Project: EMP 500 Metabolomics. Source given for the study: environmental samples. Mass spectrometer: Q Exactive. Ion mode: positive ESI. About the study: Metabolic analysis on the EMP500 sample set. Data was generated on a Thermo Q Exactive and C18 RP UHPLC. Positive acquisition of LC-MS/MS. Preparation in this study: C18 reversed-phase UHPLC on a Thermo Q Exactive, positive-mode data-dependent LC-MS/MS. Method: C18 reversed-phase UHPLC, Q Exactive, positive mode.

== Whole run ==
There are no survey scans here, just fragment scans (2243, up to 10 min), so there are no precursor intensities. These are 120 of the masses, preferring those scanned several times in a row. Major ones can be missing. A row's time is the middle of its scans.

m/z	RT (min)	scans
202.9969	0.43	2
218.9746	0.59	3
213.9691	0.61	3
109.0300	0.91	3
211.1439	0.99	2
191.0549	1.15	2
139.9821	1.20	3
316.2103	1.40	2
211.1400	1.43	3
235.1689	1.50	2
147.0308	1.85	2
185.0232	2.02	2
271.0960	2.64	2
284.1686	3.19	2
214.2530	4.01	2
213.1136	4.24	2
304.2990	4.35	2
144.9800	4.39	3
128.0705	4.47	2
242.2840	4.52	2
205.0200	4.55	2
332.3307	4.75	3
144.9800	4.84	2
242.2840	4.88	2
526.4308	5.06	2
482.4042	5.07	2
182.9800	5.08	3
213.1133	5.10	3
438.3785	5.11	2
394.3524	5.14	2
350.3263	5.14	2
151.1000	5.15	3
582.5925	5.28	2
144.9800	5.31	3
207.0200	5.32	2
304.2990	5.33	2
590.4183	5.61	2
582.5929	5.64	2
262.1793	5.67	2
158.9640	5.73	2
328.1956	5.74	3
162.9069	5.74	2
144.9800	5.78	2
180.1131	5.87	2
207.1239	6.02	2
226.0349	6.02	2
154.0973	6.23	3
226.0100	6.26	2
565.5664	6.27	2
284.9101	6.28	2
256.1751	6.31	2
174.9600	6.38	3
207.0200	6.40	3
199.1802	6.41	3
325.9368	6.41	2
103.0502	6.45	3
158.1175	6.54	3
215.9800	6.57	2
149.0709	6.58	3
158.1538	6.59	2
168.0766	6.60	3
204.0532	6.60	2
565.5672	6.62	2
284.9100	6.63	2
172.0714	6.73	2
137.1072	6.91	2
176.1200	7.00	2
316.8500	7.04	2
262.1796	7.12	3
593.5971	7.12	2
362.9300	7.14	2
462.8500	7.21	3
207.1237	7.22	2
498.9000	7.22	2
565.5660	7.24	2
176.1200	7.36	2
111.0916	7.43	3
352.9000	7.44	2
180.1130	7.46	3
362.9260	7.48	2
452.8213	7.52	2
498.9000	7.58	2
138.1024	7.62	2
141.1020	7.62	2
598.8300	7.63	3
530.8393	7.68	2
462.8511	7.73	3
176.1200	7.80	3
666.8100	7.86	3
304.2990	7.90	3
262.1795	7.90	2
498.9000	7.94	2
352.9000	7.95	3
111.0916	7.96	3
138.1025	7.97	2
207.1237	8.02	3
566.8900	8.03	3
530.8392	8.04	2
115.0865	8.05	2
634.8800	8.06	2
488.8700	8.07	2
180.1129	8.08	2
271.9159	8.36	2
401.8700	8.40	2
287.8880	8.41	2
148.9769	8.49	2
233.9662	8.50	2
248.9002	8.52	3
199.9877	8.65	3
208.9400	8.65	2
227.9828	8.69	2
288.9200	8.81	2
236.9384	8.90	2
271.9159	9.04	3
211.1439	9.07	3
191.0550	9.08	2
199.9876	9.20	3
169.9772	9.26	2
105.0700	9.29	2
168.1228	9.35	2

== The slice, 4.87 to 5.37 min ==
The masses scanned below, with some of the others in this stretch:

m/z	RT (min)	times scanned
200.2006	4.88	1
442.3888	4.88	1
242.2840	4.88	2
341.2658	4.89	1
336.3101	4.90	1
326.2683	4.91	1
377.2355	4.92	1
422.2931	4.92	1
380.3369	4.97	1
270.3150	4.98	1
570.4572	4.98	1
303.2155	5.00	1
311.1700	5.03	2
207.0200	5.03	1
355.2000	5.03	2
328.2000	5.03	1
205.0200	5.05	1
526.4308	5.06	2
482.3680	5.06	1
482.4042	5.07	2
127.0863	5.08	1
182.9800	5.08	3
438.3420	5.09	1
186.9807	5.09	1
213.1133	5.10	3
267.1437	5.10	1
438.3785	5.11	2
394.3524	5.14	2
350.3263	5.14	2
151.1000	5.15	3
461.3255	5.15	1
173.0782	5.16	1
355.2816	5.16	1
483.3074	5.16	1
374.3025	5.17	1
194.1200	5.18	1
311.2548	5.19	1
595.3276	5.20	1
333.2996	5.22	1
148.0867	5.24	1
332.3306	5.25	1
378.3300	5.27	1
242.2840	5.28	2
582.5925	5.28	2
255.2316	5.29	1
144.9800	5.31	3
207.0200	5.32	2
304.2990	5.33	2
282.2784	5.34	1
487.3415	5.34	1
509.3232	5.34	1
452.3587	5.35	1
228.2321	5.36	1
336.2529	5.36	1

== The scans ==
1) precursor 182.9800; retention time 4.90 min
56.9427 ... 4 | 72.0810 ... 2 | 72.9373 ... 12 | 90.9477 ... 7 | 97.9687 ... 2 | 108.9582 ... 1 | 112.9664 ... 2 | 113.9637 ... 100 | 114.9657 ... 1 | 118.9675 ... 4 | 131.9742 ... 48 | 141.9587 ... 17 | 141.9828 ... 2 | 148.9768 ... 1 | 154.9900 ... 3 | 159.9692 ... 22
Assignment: Likely inorganic or metal-containing ion. (p = 0.80)

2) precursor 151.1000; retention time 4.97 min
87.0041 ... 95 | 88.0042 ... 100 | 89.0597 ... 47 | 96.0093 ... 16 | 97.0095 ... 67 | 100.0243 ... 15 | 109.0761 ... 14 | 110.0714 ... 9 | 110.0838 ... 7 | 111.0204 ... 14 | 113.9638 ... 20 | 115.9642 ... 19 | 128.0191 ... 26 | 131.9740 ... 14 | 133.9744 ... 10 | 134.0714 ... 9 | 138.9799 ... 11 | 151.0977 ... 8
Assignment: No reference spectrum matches. No confident formula.

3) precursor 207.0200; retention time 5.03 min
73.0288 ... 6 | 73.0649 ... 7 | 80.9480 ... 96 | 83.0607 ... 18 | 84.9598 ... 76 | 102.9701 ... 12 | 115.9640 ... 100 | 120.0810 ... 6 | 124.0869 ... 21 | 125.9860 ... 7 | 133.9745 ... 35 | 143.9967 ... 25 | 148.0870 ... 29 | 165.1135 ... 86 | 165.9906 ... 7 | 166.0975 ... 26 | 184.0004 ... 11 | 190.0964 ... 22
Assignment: Likely inorganic or metal-containing ion. This scan alone may not settle the call. (p = 0.78)

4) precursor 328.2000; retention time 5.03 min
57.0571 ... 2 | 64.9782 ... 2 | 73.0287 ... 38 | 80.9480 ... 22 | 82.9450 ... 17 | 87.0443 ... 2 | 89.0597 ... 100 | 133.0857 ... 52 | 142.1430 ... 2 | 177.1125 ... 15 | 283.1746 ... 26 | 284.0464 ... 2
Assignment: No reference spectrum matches. No confident formula. Fragments with one fitting formula: 89.0597 C4H9O2+, 73.0287 C3H5O2+. Commonly read as 89.0597 (polyethylene glycol unit), though other structures fit.

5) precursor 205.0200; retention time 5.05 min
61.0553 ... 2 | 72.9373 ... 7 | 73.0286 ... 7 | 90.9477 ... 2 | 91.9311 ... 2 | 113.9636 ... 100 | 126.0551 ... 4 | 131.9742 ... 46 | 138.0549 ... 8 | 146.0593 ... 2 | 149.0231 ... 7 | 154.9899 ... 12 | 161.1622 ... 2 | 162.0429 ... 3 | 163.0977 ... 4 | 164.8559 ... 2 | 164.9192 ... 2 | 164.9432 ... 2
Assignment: Likely inorganic or metal-containing ion. (p = 0.80)

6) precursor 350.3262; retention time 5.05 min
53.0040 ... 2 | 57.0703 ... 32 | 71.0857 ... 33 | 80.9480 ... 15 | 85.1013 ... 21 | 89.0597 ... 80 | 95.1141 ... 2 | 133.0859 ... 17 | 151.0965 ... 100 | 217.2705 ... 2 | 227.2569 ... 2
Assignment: Tentatively 2-[2-(2-tridecoxyethoxy)ethoxy]ethanol, CCCCCCCCCCCCCOCCOCCOCCO or a related isomer (C19H40O4, [M+NH4]+). (p = 0.57). Likely class: Organooxygen compounds.
Peak assignments:
57.0703: C4H9+
71.0857: C5H11+
85.1013: C6H13+
151.0965: C6H15O4+

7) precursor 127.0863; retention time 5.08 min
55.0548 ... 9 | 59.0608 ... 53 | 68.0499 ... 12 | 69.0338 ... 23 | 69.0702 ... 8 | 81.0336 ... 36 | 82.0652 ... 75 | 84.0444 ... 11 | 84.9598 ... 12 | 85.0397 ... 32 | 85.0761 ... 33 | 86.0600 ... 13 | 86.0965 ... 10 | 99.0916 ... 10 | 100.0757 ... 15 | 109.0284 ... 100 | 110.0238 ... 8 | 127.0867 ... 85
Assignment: C6H11N2O+; most likely C6H10N2O as [M+H]+. No structure assigned. (p = 0.90).
Candidates for C6H10N2O [M+H]+, with the chance of each:
2,4-dimethyl-4,5-dihydro-1H-pyrimidin-6-one, CC1=NC(C)CC(=O)N1 51%
2,5-dimethyl-4,5-dihydro-1H-pyrimidin-6-one, CC1=NCC(C)C(=O)N1 12%
2-methyl-1,4,5,6-tetrahydro-1,3-diazepin-7-one, CC1=NCCCC(=O)N1 5%
other 32%
Peak assignments:
55.0548: C4H7+ (loss of C2H4N2O)
59.0608: C2H7N2+ (loss of C4H4O)
68.0499: C4H6N+ (loss of C2H5NO)
69.0338: C4H5O+ (loss of C2H6N2)
69.0702: C5H9+ (loss of CH2N2O)
81.0336: C5H5O+ (loss of CH6N2)
82.0652: C5H8N+ (loss of CH3NO)
84.0444: C4H6NO+ (loss of C2H5N)
85.0397: C3H5N2O+ (loss of C3H6)
85.0761: C4H9N2+ (loss of C2H2O)
86.0600: C4H8NO+ (loss of C2H3N)
99.0916: C5H11N2+ (loss of CO)
100.0757: C5H10NO+ (loss of HCN)
127.0867: C6H11N2O+ precursor

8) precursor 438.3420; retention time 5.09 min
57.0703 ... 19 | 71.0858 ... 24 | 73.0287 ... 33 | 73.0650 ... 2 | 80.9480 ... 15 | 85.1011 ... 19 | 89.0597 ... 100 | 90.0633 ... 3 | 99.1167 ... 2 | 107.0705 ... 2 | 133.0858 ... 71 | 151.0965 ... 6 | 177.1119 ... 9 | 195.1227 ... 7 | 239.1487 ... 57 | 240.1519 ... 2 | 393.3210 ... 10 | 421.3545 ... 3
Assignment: C22H48NO7+; most likely C22H44O7 as [M+NH4]+. No structure assigned. (p = 0.85). Likely class: Carboxylic acids and derivatives.
Peak assignments:
57.0703: C4H9+
71.0858: C5H11+
73.0287: C3H5O2+
85.1011: C6H13+
89.0597: C4H9O2+
133.0858: C6H13O3+
151.0965: C6H15O4+
177.1119: C8H17O4+
195.1227: C8H19O5+
239.1487: C10H23O6+
393.3210: C21H45O6+ (loss of CH3NO)

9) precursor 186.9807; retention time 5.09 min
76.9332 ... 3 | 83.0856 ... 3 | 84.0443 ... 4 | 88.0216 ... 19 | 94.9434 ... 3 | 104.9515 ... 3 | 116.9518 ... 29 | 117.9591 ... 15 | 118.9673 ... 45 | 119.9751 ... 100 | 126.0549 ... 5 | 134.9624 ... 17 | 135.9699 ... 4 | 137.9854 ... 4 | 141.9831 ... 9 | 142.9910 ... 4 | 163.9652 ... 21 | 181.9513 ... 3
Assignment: Likely inorganic or metal-containing ion. (p = 0.80)

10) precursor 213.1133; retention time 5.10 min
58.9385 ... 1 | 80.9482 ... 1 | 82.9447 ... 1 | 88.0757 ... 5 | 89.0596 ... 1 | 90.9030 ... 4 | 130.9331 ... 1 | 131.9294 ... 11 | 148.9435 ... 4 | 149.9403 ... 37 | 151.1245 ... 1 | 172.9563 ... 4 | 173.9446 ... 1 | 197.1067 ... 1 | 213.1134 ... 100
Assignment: Likely inorganic or metal-containing ion. (p = 0.80)

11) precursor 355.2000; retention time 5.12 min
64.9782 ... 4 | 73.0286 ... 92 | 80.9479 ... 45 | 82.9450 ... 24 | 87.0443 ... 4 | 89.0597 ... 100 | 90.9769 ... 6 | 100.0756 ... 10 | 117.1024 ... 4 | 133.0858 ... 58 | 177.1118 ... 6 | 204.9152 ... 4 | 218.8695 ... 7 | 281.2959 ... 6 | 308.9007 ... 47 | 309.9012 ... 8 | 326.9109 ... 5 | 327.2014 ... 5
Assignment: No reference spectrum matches. No confident formula. Fragments with one fitting formula: 89.0597 C4H9O2+, 73.0286 C3H5O2+. Commonly read as 89.0597 (polyethylene glycol unit), though other structures fit.

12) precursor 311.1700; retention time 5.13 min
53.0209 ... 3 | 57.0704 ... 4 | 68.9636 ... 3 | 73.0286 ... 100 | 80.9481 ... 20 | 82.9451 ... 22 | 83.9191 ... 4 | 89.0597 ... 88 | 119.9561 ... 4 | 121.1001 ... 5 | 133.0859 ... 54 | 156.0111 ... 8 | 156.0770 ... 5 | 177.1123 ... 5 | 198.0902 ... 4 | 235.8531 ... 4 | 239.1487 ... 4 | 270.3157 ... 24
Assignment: Tentatively O=COCCOCCOCCOCCOCCOCCO or a related isomer (C13H26O8, [M+H]+). (p = 0.52).
Candidates for C13H26O8 [M+H]+, with the chance of each:
O=COCCOCCOCCOCCOCCOCCO 45%
other 55%
Peak assignments:
73.0286: C3H5O2+
89.0597: C4H9O2+
133.0859: C6H13O3+
177.1123: C8H17O4+
239.1487: C10H23O6+ (loss of C3H4O2)

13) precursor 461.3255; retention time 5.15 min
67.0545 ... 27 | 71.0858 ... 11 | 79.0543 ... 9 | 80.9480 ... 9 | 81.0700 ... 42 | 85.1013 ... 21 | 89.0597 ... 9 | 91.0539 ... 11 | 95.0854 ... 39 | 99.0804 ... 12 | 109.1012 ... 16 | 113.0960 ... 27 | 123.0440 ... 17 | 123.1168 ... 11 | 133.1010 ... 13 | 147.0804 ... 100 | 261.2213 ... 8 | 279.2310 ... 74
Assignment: Tentative composition C28H45O5+. (p = 0.80).
Peak assignments:
67.0545: C5H7+
71.0858: C5H11+
79.0543: C6H7+
81.0700: C6H9+
85.1013: C6H13+
91.0539: C7H7+
95.0854: C7H11+
99.0804: C6H11O+
109.1012: C8H13+
113.0960: C7H13O+
123.0440: C7H7O2+
123.1168: C9H15+
133.1010: C10H13+
147.0804: C10H11O+
261.2213: C18H29O+
279.2310: C18H31O2+

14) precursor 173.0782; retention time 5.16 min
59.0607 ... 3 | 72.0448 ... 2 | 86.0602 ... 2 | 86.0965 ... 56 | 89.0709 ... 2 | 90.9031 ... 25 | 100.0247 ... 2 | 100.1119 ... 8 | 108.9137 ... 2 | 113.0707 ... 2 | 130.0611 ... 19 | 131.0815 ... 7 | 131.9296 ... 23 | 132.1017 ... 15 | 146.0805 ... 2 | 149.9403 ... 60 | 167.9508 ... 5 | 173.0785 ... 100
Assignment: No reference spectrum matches. No confident formula. Fragments with one fitting formula: 131.0815 C5H11N2O2+.

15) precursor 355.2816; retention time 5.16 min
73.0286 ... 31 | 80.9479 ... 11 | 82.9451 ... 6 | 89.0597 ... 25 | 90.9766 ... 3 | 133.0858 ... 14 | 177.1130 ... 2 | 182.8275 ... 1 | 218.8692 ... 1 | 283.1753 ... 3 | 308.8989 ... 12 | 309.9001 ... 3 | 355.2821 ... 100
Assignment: Comes out with scan 6, and together they fit one molecule, C19H40O4, as [M+NH4]+ there and [M+Na]+ here. From this scan alone: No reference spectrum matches. Ranked ion formulas (unconfirmed): C19H40NaO4+ 0.09. Fragments with one fitting formula: 89.0597 C4H9O2+, 73.0286 C3H5O2+. Commonly read as 89.0597 (polyethylene glycol unit), though other structures fit.

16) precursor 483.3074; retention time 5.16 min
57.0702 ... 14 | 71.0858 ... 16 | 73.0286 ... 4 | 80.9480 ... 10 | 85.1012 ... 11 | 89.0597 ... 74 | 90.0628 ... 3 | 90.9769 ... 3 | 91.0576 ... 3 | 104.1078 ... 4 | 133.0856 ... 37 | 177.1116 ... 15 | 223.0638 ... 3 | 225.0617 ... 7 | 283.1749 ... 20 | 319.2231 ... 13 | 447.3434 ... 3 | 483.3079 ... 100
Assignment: Tentative composition C28H44NaO5+. This ion alone may not settle the call. (p = 0.78).
Peak assignments:
57.0702: C4H9+
71.0858: C5H11+
73.0286: C3H5O2+
85.1012: C6H13+
319.2231: C18H32NaO3+
483.3079: C28H44NaO5+ precursor

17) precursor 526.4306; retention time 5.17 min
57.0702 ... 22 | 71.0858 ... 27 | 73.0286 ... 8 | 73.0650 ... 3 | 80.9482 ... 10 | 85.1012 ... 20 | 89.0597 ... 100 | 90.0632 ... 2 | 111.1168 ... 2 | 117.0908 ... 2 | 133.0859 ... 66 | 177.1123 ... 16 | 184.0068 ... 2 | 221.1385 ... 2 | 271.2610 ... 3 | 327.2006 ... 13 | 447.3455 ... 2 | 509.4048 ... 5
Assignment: Likely CCCCCCCCCCCCCOCCOCCOCCOCCOCCOCCOCCO or a close isomer (C27H56O8, [M+NH4]+). (p = 0.70). Likely class: Organooxygen compounds.
Peak assignments:
57.0702: C4H9+
71.0858: C5H11+
73.0286: C3H5O2+
85.1012: C6H13+
327.2006: C14H31O8+
509.4048: C27H57O8+ (loss of NH3)

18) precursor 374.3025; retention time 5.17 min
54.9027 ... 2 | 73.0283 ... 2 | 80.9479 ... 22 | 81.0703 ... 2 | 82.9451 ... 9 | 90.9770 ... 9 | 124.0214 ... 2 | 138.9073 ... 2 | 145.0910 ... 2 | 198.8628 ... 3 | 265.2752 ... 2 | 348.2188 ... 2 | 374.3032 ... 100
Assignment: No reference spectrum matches. No confident formula. Fragments with one fitting formula: 81.0703 C6H9+, 73.0283 C3H5O2+.

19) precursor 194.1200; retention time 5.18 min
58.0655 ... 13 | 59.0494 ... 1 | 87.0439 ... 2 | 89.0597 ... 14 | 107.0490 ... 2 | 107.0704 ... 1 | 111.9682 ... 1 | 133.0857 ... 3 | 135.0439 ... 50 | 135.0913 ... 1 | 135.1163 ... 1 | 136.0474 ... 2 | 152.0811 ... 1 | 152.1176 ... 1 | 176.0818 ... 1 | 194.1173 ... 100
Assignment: C11H16NO2+; most likely C11H15NO2 as [M+H]+. No structure assigned. (p = 0.83).
Candidates for C11H15NO2 [M+H]+, with the chance of each:
Butyl 4-aminobenzoate, CCCCOC(=O)c1ccc(N)cc1 20%
pentyl pyridine-4-carboxylate, CCCCCOC(=O)c1ccncc1 4%
other 76%
Peak assignments:
58.0655: C3H8N+
107.0490: C7H7O+ (loss of C4H9NO)
135.0439: C8H7O2+ (loss of C3H9N)
194.1173: C11H16NO2+ precursor

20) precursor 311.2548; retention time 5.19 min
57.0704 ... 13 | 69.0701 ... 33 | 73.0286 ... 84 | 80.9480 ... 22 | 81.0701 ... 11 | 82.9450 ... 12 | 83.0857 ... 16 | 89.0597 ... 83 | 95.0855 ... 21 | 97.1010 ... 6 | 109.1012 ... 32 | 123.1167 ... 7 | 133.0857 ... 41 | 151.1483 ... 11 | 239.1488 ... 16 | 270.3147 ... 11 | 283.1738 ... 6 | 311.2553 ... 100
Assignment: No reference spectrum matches. No confident formula. Fragments with one fitting formula: 109.1012 C8H13+, 97.1010 C7H13+, 95.0855 C7H11+, 89.0597 C4H9O2+, 83.0857 C6H11+, 81.0701 C6H9+, 73.0286 C3H5O2+, 69.0701 C5H9+, 57.0704 C4H9+. Commonly read as 89.0597 (polyethylene glycol unit), though other structures fit.

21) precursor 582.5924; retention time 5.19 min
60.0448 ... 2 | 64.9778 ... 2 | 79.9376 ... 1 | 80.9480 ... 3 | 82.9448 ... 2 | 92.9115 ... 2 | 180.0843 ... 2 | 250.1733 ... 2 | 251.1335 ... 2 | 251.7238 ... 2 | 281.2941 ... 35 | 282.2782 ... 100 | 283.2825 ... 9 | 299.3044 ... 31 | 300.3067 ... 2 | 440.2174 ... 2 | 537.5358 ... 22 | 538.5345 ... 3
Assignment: Tentatively N-[2-(hexadecanoylamino)ethyl]octadecanamide, CCCCCCCCCCCCCCCCCC(=O)NCCNC(=O)CCCCCCCCCCCCCCC or a related isomer (C36H72N2O2, [M+NH4]+). (p = 0.52).
Peak assignments:
281.2941: C18H37N2+
282.2782: C18H36NO+
299.3044: C18H39N2O+
537.5358: C34H69N2O2+ (loss of C2H7N)

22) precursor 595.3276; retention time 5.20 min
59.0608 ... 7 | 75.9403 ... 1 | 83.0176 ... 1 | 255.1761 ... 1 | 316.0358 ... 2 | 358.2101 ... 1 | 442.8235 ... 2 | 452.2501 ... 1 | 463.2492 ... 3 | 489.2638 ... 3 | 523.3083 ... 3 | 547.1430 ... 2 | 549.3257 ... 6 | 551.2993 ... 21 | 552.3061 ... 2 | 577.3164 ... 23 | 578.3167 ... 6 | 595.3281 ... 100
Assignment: C36H43N4O4+; most likely C36H42N4O4 as [M+H]+. No structure assigned. (p = 0.84). Likely class: Tetrapyrroles and derivatives.
Candidates for C36H42N4O4 [M+H]+, with the chance of each:
CCCC1=C(C)c2cc3[nH]c(c(C)c4nc(c5c6[nH]c(cc1n2)c(CC)c6C(O)=C5)C(CCC(=O)O)C4C)c(C)c3C(C)O 7%
CCC1=C(C)c2cc3[nH]c(c(C)c4nc(c5c6[nH]c(cc1n2)c(CC)c6C(=O)C5)C(CCC(=O)OC)C4C)c(C)c3C(C)O 3%
other 90%
Peak assignments:
59.0608: C2H7N2+
463.2492: C30H31N4O+
489.2638: C32H33N4O+
523.3083: C33H39N4O2+ (loss of C3H4O2)
551.2993: C34H39N4O3+ (loss of C2H4O)
577.3164: C36H41N4O3+ (loss of H2O)
595.3281: C36H43N4O4+ precursor

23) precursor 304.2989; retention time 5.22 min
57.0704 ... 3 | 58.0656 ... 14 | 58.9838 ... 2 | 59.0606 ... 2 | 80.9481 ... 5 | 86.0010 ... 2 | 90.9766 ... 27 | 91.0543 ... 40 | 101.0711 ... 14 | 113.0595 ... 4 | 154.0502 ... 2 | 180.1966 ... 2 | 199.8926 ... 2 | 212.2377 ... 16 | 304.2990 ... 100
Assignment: Likely Benzododecinium, CCCCCCCCCCCC[N+](C)(C)Cc1ccccc1 or a close isomer (C21H38N, [M]+). (p = 0.72). Likely class: Benzene and substituted derivatives.
Peak assignments:
57.0704: C4H9+
58.0656: C3H8N+
91.0543: C7H7+
212.2377: C14H30N+ (loss of C7H8)
304.2990: C21H38N+ precursor

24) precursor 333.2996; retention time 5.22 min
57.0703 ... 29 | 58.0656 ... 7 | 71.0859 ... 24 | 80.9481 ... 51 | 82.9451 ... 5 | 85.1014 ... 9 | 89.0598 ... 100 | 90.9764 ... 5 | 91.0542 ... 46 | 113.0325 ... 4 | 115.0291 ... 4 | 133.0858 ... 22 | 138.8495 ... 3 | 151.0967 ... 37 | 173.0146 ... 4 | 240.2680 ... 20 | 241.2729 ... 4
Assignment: Elutes with scan 6, and together they fit one molecule, C19H40O4, as [M+NH4]+ there and [M+H]+ here. Tentatively 2-[2-(2-tridecoxyethoxy)ethoxy]ethanol, CCCCCCCCCCCCCOCCOCCOCCO or a related isomer (C19H40O4, [M+H]+). (p = 0.54). Likely class: Organooxygen compounds.
Peak assignments:
57.0703: C4H9+
71.0859: C5H11+
85.1014: C6H13+
91.0542: C7H7+
151.0967: C6H15O4+

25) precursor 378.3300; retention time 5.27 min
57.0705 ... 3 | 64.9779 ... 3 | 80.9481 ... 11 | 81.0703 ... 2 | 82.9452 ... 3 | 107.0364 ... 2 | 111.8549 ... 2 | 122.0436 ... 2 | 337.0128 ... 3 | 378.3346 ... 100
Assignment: Tentative composition C21H45O5+. The selected precursor is its M+1 isotope peak.

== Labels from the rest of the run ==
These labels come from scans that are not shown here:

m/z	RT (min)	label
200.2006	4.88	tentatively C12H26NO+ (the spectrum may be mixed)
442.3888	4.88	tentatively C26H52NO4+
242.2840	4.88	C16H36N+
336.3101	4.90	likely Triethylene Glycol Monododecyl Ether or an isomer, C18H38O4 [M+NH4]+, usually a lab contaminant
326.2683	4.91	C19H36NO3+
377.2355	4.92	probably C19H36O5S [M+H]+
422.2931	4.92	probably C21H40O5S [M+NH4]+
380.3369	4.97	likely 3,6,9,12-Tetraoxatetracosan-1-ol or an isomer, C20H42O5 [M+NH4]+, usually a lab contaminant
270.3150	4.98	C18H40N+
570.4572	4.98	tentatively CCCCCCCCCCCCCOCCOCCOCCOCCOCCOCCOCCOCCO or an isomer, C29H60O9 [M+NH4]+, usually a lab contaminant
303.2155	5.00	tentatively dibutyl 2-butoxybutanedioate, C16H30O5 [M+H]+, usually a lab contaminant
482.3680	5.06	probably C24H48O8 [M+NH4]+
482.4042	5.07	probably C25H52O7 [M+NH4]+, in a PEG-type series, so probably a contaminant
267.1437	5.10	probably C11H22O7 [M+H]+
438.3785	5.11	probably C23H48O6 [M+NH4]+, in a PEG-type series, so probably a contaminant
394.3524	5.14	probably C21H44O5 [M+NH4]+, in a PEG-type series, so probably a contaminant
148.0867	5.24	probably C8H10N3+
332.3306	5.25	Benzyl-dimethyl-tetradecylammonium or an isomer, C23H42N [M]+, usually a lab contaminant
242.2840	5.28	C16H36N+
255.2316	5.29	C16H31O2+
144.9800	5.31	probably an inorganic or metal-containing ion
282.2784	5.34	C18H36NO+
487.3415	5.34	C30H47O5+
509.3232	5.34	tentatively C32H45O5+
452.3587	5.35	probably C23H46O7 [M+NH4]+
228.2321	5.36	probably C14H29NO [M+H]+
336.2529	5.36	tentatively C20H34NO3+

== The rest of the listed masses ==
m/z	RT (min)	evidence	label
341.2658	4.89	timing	probably [M+Na]+ of the molecule that gives 336.3101 (likely Triethylene Glycol Monododecyl Ether or an isomer), usually a lab contaminant
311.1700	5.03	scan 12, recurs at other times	tentatively O=COCCOCCOCCOCCOCCOCCO or an isomer, C13H26O8 [M+H]+, usually a lab contaminant (perhaps background, or a peak's tail)
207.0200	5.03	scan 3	probably an inorganic or metal-containing ion
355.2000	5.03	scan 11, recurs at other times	unknown (perhaps background, or a peak's tail)
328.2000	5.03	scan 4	unknown
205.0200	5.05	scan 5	probably an inorganic or metal-containing ion
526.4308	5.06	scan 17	likely CCCCCCCCCCCCCOCCOCCOCCOCCOCCOCCOCCO or an isomer, C27H56O8 [M+NH4]+, usually a lab contaminant
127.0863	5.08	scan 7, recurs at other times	probably C6H10N2O [M+H]+ (perhaps background, or a peak's tail)
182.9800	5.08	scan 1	probably an inorganic or metal-containing ion
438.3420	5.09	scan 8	probably C22H44O7 [M+NH4]+
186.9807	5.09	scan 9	probably an inorganic or metal-containing ion
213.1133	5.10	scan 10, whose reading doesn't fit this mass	unknown
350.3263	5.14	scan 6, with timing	probably [M+NH4]+ of the molecule that gives 333.2996 (tentatively 2-[2-(2-tridecoxyethoxy)ethoxy]ethanol or an isomer), usually a lab contaminant
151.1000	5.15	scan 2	unknown
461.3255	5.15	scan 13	tentatively C28H45O5+
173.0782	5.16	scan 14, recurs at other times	unknown (perhaps background, or a peak's tail)
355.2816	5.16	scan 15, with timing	probably [M+Na]+ of the molecule that gives 333.2996 (tentatively 2-[2-(2-tridecoxyethoxy)ethoxy]ethanol or an isomer), usually a lab contaminant
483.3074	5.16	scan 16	tentatively C28H44NaO5+
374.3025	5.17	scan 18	unknown
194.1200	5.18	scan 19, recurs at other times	probably C11H15NO2 [M+H]+ (perhaps background, or a peak's tail)
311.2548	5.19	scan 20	unknown
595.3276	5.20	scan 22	probably C36H42N4O4 [M+H]+
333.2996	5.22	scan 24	tentatively 2-[2-(2-tridecoxyethoxy)ethoxy]ethanol or an isomer, C19H40O4 [M+H]+, usually a lab contaminant
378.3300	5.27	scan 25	perhaps an isotope peak of C21H45O5+
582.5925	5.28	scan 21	tentatively N-[2-(hexadecanoylamino)ethyl]octadecanamide or an isomer, C36H72N2O2 [M+NH4]+, usually a lab contaminant
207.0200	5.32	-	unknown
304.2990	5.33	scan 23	likely Benzododecinium or an isomer, C21H38N [M]+, usually a lab contaminant

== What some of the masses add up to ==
- At 4.90 min, 2 masses probably come from one molecule, likely Triethylene Glycol Monododecyl Ether or an isomer (C18H38O4), usually a lab contaminant: 336.3101 [M+NH4]+ and 341.2658 [M+Na]+.
- At 5.22 min, 3 masses probably come from one molecule, tentatively 2-[2-(2-tridecoxyethoxy)ethoxy]ethanol or an isomer (C19H40O4), usually a lab contaminant: 333.2996 [M+H]+, 355.2816 [M+Na]+ and 350.3263 [M+NH4]+.